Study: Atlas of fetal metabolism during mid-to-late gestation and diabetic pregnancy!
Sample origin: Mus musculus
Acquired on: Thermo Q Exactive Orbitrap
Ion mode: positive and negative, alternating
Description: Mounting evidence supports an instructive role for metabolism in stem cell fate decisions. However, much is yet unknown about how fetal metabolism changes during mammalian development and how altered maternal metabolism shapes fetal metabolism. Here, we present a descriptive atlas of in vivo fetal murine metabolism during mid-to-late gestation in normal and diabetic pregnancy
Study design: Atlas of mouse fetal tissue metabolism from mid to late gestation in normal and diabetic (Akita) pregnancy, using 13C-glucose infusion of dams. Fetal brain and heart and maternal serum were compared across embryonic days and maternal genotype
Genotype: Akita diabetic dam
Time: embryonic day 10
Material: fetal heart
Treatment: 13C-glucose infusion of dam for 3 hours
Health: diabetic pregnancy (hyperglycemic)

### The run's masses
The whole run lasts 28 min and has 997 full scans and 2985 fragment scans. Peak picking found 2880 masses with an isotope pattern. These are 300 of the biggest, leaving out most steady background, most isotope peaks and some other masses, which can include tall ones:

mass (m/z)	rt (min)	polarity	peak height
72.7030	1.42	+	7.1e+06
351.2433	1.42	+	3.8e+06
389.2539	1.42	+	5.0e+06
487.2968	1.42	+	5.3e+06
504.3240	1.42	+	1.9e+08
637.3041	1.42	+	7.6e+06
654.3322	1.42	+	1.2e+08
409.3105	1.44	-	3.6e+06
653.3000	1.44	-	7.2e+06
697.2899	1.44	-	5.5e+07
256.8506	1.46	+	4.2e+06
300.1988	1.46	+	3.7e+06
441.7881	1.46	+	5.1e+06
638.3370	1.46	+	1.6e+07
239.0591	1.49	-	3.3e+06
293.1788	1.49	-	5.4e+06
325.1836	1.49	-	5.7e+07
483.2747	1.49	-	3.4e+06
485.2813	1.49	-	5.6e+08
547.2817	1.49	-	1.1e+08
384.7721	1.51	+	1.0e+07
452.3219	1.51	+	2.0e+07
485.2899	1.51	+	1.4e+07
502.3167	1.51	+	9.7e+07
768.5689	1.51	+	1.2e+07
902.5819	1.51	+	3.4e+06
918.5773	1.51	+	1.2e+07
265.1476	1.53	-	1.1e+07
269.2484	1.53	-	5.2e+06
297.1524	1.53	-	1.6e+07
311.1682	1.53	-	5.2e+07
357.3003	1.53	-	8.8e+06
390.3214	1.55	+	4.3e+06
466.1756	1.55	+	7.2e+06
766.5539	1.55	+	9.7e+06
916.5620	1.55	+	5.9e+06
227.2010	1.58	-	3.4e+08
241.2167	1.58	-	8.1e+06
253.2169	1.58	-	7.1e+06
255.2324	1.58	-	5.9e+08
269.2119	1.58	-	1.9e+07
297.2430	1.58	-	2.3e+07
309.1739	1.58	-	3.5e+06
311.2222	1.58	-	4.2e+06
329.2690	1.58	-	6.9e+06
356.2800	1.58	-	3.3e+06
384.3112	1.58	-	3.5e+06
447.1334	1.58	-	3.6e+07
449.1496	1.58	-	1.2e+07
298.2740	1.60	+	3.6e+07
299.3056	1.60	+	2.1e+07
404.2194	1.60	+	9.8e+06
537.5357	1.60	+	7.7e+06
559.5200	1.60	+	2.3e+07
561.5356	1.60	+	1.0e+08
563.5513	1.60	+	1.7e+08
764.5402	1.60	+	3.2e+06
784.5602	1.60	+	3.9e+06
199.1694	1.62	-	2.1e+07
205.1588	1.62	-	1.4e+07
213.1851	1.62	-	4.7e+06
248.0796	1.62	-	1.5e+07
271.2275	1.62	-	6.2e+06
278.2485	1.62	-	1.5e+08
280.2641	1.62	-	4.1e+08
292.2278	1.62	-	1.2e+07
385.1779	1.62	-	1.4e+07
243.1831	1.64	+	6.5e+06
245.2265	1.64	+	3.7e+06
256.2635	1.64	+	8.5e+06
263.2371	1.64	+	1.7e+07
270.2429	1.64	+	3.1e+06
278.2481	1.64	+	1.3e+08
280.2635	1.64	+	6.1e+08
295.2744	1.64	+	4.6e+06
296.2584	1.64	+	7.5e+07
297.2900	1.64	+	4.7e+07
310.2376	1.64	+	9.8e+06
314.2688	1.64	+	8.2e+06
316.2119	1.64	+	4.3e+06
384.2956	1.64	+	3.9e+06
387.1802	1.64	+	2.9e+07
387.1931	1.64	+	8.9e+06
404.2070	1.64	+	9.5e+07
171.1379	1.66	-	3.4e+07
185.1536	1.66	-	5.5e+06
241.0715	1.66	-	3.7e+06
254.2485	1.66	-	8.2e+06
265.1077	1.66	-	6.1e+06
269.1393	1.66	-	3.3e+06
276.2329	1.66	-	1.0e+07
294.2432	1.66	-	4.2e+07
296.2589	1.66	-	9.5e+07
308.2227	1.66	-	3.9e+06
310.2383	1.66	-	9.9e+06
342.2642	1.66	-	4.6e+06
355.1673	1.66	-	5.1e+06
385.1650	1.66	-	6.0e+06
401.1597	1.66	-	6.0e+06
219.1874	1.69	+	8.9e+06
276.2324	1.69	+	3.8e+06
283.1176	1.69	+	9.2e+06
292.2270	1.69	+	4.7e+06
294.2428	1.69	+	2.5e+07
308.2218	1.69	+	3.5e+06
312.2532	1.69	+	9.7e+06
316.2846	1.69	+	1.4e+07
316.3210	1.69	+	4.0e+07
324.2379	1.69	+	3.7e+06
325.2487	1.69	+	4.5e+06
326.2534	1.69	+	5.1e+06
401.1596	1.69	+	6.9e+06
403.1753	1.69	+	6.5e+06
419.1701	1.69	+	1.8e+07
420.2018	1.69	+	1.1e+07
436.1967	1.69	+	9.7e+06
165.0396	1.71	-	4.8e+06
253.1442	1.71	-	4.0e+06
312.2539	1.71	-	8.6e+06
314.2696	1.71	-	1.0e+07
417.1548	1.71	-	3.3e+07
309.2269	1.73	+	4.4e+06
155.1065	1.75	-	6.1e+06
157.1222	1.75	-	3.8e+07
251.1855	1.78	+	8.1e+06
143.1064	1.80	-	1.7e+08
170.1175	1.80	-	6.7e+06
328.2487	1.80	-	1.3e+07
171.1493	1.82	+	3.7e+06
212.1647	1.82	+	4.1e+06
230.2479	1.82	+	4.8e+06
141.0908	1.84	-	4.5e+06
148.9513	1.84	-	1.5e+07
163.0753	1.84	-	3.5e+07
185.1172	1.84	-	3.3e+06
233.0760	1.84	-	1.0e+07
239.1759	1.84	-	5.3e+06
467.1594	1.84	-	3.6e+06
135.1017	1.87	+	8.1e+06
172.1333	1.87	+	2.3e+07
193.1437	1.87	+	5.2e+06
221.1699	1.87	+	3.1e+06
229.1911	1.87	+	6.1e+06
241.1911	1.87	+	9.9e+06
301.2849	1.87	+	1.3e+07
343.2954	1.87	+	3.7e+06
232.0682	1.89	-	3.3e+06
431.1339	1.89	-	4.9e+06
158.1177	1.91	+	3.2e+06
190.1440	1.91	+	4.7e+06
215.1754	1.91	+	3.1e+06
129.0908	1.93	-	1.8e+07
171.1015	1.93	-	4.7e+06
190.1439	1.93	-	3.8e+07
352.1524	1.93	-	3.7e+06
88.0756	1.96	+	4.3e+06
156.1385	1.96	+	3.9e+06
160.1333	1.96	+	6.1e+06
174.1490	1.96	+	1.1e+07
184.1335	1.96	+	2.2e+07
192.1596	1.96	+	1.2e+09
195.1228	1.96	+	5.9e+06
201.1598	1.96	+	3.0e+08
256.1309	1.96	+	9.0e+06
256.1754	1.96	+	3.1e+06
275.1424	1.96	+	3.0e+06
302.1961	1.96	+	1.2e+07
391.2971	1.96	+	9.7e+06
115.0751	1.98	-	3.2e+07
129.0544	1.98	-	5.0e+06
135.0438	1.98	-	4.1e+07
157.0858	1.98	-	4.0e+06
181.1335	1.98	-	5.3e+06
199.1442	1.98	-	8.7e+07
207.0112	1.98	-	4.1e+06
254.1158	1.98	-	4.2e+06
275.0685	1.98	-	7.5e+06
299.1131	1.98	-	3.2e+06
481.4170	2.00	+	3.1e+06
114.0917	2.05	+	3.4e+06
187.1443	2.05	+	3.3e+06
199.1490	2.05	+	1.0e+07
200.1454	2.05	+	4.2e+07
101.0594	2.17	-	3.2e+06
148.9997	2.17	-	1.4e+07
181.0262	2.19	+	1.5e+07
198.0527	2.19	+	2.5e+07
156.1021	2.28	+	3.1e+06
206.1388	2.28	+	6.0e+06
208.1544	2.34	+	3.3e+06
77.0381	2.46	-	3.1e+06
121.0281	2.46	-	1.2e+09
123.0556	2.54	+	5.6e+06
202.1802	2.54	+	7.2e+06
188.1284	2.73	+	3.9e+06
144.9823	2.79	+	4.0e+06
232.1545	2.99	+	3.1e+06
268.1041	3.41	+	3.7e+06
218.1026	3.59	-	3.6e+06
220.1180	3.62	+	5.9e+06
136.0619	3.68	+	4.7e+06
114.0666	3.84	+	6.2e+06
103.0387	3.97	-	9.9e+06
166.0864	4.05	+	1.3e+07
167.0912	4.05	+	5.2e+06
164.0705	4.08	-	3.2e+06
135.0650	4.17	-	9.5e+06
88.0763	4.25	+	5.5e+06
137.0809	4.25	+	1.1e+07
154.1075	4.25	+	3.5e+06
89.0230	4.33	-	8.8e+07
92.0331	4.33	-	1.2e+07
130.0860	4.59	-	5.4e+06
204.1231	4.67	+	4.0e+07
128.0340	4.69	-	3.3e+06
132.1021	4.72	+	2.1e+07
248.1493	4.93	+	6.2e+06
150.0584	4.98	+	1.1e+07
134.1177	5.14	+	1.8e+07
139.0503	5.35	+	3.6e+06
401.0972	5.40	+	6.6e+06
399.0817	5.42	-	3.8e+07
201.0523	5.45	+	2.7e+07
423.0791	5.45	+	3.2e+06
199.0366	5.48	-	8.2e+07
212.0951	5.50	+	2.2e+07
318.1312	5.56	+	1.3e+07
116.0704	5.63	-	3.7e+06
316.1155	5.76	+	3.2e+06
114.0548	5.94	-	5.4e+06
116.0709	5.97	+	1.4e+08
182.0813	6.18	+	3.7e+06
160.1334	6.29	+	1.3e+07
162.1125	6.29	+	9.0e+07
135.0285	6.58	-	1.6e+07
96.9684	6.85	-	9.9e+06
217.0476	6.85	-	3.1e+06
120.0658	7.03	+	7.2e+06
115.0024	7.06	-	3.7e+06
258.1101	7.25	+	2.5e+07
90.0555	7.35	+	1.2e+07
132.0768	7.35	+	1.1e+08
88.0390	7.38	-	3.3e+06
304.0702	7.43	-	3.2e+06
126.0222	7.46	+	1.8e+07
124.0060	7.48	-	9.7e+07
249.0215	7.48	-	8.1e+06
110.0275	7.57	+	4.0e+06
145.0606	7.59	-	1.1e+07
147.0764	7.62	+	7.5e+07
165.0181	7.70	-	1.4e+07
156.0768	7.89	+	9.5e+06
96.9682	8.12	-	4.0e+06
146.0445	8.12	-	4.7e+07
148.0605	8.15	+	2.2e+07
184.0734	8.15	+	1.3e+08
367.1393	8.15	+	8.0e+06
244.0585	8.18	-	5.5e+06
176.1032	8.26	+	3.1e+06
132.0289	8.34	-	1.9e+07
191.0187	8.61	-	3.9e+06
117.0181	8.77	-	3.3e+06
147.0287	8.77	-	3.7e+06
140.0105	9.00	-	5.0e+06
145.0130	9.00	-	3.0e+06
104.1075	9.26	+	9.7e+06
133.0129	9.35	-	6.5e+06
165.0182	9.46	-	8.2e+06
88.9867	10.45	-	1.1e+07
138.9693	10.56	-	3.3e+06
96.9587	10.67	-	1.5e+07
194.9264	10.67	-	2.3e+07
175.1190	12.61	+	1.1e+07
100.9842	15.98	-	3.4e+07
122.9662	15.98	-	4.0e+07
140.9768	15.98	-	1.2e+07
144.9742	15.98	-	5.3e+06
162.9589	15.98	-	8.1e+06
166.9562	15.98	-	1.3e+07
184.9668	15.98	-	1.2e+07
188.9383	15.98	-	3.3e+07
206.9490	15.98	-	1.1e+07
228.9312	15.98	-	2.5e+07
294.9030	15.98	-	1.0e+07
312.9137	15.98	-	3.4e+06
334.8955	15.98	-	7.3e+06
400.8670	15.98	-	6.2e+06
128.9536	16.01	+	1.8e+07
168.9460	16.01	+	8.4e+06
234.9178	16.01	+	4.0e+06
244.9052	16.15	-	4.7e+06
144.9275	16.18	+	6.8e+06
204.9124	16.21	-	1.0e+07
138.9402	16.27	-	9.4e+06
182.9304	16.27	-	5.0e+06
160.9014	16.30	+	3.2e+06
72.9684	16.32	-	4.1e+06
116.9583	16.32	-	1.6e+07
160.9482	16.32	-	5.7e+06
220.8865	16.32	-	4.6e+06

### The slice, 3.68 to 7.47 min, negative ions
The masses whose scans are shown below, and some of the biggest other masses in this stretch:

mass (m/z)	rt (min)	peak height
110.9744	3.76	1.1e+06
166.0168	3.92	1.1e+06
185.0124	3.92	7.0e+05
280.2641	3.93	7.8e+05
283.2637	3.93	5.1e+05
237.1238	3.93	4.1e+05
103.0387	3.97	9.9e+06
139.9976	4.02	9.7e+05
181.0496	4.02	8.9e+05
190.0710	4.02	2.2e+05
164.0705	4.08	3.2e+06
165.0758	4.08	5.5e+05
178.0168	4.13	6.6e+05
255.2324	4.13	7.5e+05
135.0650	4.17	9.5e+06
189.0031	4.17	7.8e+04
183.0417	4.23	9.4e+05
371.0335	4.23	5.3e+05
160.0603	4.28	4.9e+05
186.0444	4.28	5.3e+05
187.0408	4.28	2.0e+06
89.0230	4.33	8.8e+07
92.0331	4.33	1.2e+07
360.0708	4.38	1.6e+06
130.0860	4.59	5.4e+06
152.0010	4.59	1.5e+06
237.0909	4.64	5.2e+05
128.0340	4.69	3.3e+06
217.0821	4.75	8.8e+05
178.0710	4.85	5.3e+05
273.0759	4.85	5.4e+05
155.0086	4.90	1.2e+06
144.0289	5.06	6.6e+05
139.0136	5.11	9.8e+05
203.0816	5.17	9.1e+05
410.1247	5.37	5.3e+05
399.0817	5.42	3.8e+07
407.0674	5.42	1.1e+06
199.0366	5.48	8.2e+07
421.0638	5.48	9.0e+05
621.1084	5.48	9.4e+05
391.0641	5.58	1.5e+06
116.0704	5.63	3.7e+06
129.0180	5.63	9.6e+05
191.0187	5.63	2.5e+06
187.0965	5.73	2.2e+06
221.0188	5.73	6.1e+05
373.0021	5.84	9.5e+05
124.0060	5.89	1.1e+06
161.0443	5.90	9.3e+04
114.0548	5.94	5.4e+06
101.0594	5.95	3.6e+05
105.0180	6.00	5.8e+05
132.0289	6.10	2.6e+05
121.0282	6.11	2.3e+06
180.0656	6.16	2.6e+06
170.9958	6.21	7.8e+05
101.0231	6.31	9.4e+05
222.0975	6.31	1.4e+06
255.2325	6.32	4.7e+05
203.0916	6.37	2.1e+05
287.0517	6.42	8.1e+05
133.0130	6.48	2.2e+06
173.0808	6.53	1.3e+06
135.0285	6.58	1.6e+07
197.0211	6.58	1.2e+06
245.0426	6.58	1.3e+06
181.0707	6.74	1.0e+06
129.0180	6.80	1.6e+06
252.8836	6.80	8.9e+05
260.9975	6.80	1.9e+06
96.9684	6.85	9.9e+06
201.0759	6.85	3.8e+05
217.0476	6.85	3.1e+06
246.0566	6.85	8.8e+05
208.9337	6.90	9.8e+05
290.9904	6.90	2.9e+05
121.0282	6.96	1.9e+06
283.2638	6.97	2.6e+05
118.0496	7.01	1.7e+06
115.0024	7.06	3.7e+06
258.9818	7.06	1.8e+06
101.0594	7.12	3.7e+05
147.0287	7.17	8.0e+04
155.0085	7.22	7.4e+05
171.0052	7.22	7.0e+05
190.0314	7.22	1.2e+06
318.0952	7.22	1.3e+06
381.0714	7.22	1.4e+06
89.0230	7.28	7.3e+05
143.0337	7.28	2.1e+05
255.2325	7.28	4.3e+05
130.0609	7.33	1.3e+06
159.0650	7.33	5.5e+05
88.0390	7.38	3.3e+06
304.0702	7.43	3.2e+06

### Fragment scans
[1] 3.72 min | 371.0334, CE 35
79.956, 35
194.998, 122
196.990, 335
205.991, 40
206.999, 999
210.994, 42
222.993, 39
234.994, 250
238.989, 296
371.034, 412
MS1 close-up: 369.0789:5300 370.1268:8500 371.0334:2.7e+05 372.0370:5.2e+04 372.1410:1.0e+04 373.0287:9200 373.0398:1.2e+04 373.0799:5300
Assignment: C17H11N2O6S-; most likely C17H12N2O6S as [M-H]-. No structure assigned.

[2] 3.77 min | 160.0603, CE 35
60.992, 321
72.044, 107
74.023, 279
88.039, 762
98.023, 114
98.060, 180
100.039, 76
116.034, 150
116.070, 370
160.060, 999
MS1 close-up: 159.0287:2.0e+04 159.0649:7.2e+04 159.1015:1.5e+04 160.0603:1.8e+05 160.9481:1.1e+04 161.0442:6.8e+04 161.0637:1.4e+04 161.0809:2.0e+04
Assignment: Precursor loses CO2 to 116.070, C2H4O2 to 100.039.

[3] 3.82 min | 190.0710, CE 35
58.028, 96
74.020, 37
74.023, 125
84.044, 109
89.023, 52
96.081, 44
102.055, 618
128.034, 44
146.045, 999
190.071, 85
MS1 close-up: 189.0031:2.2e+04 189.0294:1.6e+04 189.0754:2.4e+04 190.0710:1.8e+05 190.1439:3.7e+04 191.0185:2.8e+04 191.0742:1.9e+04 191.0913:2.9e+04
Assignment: Best ion formula, uncertain: C7H12NO5-. Another ion of the same compound would help confirm this.

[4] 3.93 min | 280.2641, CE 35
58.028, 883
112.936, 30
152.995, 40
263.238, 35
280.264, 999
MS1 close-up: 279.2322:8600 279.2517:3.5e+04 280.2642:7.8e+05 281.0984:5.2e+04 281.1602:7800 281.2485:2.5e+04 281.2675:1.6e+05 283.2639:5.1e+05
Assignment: Best ion formula, uncertain: C18H34NO-.

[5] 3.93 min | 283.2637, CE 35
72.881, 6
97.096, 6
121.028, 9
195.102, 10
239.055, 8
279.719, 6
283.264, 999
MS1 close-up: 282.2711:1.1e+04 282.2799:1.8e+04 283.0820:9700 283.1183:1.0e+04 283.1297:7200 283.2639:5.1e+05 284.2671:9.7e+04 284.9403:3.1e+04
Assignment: Best ion formula, uncertain: C18H35O2-.

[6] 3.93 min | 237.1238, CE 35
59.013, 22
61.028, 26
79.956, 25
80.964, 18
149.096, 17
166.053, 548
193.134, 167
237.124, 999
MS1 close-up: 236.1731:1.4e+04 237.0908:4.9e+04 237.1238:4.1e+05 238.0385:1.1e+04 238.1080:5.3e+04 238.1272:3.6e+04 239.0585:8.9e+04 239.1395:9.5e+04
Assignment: Best ion formula, uncertain: C12H17N2O3-. This scan alone may not settle the call.

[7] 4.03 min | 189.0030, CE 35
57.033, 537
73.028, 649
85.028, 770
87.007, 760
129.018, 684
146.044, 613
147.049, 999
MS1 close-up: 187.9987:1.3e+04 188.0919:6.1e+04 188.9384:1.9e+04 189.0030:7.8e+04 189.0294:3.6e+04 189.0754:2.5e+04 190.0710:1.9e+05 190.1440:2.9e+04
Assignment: Best ion formula, uncertain: C6H5O7-. This scan alone may not settle the call. The spectrum may be mixed.

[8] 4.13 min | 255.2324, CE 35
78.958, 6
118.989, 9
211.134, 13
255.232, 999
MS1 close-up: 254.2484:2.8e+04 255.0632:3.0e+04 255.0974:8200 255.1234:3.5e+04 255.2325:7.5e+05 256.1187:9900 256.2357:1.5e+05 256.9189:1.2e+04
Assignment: Best ion formula, uncertain: C16H31O2-.

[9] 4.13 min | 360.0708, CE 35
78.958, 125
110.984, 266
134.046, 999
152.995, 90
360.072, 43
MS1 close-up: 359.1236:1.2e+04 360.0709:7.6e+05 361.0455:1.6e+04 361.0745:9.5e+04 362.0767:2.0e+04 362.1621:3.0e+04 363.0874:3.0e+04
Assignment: Likely COP(=O)(O)OCC1OC(n2cnc3c(N)ncnc32)C(O)C1O (C11H16N5O7P, [M-H]-). Likely class: Purine nucleotides.
Assigned peaks:
- 360.072 precursor
- 134.046 C4H8NO4-
Structure candidates for C11H16N5O7P [M-H]-, most likely first:
- COP(=O)(O)OCC1OC(n2cnc3c(N)ncnc32)C(O)C1O (72%)
- COP(=O)(O)OC1C(CO)OC(n2cnc3c(N)ncnc32)C1O (3%)
- not listed (25%)

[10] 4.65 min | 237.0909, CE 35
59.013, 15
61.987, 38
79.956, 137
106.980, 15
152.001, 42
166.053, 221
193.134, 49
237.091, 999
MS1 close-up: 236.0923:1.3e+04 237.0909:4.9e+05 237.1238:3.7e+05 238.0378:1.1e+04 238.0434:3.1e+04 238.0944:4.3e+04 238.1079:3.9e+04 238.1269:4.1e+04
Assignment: Best ion formula, uncertain: C8H17N2O4S-.

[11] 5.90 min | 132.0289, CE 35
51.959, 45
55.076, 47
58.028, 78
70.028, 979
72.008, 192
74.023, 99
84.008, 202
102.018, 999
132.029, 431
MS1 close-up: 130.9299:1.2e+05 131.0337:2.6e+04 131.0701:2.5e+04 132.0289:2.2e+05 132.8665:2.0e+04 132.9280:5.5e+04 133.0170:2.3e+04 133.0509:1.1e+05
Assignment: Precursor loses CH2O to 102.018, C2H4O2 to 72.008.

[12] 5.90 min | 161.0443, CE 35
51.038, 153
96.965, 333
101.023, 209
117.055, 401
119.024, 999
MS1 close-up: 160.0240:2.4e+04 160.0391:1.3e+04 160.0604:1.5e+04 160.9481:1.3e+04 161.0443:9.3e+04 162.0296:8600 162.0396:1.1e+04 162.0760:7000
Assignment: Precursor loses CO2 to 117.055, C2H4O2 to 101.023.

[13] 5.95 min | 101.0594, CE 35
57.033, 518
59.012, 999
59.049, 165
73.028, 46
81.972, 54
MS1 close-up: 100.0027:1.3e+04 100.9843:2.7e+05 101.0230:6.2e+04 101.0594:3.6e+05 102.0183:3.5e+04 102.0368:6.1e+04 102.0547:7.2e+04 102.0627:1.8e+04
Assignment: Precursor loses C2H2O to 59.049, C3H6 to 59.012.

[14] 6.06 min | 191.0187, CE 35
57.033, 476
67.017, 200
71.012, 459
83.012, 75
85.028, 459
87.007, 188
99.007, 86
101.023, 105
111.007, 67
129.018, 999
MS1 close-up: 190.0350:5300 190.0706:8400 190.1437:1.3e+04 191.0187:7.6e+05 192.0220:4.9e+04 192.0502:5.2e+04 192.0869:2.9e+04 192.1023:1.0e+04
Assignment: The ion is C6H7O7-.

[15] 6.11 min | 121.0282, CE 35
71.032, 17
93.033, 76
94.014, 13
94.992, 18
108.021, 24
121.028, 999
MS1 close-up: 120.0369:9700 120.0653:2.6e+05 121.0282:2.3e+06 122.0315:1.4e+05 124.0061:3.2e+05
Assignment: Precursor loses CO to 93.033. Fragments with one fitting formula: 108.021 C4H2N3O-.

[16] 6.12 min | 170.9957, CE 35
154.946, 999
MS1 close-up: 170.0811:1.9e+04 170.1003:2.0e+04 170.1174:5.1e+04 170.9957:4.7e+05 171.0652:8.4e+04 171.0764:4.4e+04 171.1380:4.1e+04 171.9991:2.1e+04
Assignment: Likely inorganic or metal-containing ion.

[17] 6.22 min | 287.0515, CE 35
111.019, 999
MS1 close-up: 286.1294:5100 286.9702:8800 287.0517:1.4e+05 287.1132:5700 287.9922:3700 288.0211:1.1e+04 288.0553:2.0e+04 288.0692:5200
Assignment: Best ion formula, uncertain: C10H11N2O8-.
Structure candidates for C10H12N2O8 [M-H]-, most likely first:
- Orotidine, O=C(O)c1cc(=O)[nH]c(=O)n1C1OC(CO)C(O)C1O (42%)
- not listed (58%)

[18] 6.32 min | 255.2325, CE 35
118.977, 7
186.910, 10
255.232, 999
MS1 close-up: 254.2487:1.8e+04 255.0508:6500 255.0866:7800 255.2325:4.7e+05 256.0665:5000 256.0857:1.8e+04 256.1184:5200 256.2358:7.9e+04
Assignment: Best ion formula, uncertain: C16H31O2-. This scan alone may not settle the call.

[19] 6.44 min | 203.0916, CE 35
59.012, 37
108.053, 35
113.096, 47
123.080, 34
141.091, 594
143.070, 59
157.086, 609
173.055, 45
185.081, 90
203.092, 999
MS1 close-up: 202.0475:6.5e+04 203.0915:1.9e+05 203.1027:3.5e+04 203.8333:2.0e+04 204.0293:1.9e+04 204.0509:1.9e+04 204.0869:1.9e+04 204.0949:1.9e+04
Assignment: Precursor loses H2O to 185.081, CH2O2 to 157.086.

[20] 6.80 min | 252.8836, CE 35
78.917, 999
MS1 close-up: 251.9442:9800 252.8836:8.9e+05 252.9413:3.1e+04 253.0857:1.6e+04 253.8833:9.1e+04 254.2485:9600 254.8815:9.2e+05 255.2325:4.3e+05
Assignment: Likely inorganic or metal-containing ion. This scan alone may not settle the call.

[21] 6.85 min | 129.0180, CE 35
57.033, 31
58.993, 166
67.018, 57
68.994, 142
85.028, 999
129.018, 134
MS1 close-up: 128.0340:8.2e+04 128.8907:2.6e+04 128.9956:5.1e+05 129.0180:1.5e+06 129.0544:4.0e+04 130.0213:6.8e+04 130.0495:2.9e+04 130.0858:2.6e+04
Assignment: Best ion formula, uncertain: C5H5O4-.

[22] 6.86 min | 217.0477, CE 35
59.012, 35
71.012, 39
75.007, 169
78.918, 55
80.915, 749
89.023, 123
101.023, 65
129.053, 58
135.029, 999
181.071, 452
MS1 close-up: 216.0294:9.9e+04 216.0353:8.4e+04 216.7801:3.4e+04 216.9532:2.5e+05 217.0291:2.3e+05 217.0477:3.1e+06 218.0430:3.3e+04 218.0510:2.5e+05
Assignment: Tentatively Mannitol, OCC(O)C(O)C(O)C(O)CO or a related isomer (C6H14O6, [M+Cl]-).

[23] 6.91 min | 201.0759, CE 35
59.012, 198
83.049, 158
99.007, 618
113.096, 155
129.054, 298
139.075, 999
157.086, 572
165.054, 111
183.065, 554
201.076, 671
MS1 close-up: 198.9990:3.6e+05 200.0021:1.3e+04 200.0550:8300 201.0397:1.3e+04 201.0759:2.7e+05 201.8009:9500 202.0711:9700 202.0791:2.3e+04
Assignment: Precursor loses H2O to 183.065, 2 H2O to 165.054, CO2 to 157.086.

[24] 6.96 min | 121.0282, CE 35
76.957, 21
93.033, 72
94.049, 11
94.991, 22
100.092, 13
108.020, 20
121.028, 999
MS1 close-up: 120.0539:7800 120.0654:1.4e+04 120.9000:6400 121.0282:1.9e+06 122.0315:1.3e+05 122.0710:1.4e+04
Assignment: Precursor loses CO to 93.033. Fragments with one fitting formula: 108.020 C4H2N3O-.

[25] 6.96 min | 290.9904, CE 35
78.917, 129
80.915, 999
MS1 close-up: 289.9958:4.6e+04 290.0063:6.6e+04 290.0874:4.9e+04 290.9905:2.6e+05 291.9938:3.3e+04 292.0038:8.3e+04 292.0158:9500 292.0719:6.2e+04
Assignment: Likely inorganic or metal-containing ion.

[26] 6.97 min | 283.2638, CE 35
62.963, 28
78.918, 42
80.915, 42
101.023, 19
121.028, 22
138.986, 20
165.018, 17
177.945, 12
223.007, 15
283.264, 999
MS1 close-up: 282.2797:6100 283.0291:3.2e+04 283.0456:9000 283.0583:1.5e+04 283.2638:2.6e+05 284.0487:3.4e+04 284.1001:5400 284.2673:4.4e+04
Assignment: Best ion formula, uncertain: C18H35O2-.

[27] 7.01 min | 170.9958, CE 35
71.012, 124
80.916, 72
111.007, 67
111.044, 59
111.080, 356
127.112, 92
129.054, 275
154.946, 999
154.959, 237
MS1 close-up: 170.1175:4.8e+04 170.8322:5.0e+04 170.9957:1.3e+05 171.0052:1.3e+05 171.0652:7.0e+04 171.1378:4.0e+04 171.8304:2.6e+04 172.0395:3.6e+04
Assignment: Likely inorganic or metal-containing ion. The spectrum may be mixed.

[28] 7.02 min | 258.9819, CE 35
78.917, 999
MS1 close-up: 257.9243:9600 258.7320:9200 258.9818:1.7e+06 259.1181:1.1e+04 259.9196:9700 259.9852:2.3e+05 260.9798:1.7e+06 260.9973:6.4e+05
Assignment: Likely inorganic or metal-containing ion. This scan alone may not settle the call.

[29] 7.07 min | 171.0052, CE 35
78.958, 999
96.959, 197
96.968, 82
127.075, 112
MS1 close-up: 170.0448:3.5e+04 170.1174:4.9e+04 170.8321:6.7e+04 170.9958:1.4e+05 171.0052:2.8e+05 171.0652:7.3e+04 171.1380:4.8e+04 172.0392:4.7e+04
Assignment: C3H8O6P-; most likely C3H9O6P as [M-H]-. No structure assigned. The spectrum may be mixed.

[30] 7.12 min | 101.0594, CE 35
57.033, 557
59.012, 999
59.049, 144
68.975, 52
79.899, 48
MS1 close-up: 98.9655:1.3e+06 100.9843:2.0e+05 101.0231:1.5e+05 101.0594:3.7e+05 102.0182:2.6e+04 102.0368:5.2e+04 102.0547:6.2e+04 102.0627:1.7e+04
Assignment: Precursor loses C2H2O to 59.049, C3H6 to 59.012.

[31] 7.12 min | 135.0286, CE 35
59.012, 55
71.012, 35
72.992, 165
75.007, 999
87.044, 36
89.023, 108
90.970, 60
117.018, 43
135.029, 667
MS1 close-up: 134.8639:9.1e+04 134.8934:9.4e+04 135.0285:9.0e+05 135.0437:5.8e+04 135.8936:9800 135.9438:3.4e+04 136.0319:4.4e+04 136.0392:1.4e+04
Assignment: Precursor loses CH2O2 to 89.023, C2H4O2 to 75.007.

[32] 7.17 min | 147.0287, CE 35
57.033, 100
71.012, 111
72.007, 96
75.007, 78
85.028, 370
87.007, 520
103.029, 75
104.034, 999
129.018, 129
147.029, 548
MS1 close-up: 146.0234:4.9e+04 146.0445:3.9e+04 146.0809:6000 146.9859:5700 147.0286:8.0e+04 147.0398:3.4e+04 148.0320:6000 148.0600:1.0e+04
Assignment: Precursor loses H2O to 129.018, C2H4O2 to 87.007.

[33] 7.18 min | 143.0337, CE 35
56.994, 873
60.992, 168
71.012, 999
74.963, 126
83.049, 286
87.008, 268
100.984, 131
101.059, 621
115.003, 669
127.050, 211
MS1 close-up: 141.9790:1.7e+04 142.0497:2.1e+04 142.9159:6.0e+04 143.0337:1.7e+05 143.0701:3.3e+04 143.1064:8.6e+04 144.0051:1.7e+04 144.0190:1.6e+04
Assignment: Possibly a dimer of the ion at 71.012. Precursor loses C2H4 to 115.003. The spectrum may be mixed.

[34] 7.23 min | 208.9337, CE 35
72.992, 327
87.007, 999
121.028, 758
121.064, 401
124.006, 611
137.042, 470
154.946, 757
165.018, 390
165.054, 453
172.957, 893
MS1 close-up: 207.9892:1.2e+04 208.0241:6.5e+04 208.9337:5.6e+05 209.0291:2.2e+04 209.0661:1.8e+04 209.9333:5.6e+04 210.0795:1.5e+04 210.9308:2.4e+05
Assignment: Best ion formula, uncertain: C7H4Cl3O-. Much of the strong signal is not assigned to this ion.

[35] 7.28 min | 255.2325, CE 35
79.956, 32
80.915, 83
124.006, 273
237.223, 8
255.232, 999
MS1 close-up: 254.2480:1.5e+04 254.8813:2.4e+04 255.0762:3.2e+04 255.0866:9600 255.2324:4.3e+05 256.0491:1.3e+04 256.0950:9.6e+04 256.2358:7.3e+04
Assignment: The ion is C16H31O2-. This scan alone may not settle the call.

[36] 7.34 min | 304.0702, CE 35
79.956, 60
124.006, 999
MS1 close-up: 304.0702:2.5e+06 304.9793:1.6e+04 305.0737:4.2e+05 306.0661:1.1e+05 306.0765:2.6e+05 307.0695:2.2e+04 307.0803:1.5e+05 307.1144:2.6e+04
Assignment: Best ion formula, uncertain: C8H18NO9S-. Another ion of the same compound would help confirm this.

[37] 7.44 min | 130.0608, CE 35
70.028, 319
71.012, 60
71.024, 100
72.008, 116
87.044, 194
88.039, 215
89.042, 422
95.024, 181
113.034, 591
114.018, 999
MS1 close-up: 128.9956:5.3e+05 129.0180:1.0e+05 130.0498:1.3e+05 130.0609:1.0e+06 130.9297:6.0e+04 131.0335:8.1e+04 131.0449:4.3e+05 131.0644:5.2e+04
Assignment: Precursor loses NH3 to 113.034, H2O + NH3 to 95.024.

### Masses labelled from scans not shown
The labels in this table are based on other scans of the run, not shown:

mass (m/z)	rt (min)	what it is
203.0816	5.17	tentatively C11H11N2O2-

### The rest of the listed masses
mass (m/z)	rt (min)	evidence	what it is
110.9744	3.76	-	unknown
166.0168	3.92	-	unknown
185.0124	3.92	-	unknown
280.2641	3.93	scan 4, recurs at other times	tentatively C18H34NO- (perhaps background, or a peak's tail)
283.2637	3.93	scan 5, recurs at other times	tentatively C18H35O2- (perhaps background, or a peak's tail)
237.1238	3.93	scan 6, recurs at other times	tentatively C12H17N2O3- (perhaps background, or a peak's tail)
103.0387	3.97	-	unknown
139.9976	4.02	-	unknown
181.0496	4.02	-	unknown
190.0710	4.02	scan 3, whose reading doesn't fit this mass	unknown
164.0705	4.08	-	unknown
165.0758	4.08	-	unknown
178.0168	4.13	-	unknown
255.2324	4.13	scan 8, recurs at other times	tentatively C16H31O2- (perhaps background, or a peak's tail)
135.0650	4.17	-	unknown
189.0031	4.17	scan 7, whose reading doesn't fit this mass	unknown
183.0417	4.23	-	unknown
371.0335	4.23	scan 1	probably C17H12N2O6S [M-H]-
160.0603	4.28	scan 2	unknown
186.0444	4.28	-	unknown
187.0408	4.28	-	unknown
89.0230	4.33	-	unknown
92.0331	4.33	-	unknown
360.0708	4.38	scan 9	likely COP(=O)(O)OCC1OC(n2cnc3c(N)ncnc32)C(O)C1O, C11H16N5O7P [M-H]-
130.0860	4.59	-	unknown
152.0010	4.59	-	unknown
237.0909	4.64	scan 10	tentatively C8H17N2O4S-
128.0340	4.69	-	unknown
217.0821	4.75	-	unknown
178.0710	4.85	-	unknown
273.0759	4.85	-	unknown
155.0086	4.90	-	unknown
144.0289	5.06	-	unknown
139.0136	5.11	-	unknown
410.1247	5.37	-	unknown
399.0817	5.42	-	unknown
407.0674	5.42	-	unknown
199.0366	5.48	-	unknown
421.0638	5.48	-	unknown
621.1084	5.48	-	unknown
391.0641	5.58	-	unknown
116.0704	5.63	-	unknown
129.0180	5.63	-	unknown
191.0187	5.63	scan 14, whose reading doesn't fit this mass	unknown
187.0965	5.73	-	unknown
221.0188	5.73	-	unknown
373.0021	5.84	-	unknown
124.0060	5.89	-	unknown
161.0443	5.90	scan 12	unknown
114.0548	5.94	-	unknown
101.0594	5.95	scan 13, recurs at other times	unknown (perhaps background, or a peak's tail)
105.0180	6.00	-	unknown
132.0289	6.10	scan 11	unknown
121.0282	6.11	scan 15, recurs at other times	unknown (perhaps background, or a peak's tail)
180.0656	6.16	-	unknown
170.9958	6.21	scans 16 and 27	probably an inorganic or metal-containing ion
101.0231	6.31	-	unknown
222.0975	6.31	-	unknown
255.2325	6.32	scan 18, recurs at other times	tentatively C16H31O2- (perhaps background, or a peak's tail)
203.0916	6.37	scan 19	unknown
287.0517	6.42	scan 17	tentatively C10H11N2O8-
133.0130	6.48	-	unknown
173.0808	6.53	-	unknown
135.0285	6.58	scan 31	unknown
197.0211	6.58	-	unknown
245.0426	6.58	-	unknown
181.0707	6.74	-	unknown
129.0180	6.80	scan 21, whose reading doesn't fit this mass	unknown
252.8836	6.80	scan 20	probably an inorganic or metal-containing ion
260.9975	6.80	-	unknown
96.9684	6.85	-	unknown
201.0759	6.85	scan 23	unknown
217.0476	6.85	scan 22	tentatively Mannitol or an isomer, C6H14O6 [M+Cl]-
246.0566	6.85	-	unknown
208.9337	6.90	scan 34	tentatively C7H4Cl3O- (the spectrum may be mixed)
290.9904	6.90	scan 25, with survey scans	probably an isotope peak of 288.9924
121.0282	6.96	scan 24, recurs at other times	unknown (perhaps background, or a peak's tail)
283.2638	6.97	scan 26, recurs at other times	tentatively C18H35O2- (perhaps background, or a peak's tail)
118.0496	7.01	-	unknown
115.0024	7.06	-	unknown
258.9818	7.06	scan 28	probably an inorganic or metal-containing ion
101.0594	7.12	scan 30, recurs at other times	unknown (perhaps background, or a peak's tail)
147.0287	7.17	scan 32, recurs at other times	unknown (perhaps background, or a peak's tail)
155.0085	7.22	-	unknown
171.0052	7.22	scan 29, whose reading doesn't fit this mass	unknown
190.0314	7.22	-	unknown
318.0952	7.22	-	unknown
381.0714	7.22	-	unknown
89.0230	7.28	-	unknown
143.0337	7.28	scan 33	unknown
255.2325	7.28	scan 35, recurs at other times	probably C16H31O2- (perhaps background, or a peak's tail)
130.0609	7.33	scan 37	unknown
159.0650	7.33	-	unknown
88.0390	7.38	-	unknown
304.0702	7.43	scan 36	tentatively C8H18NO9S-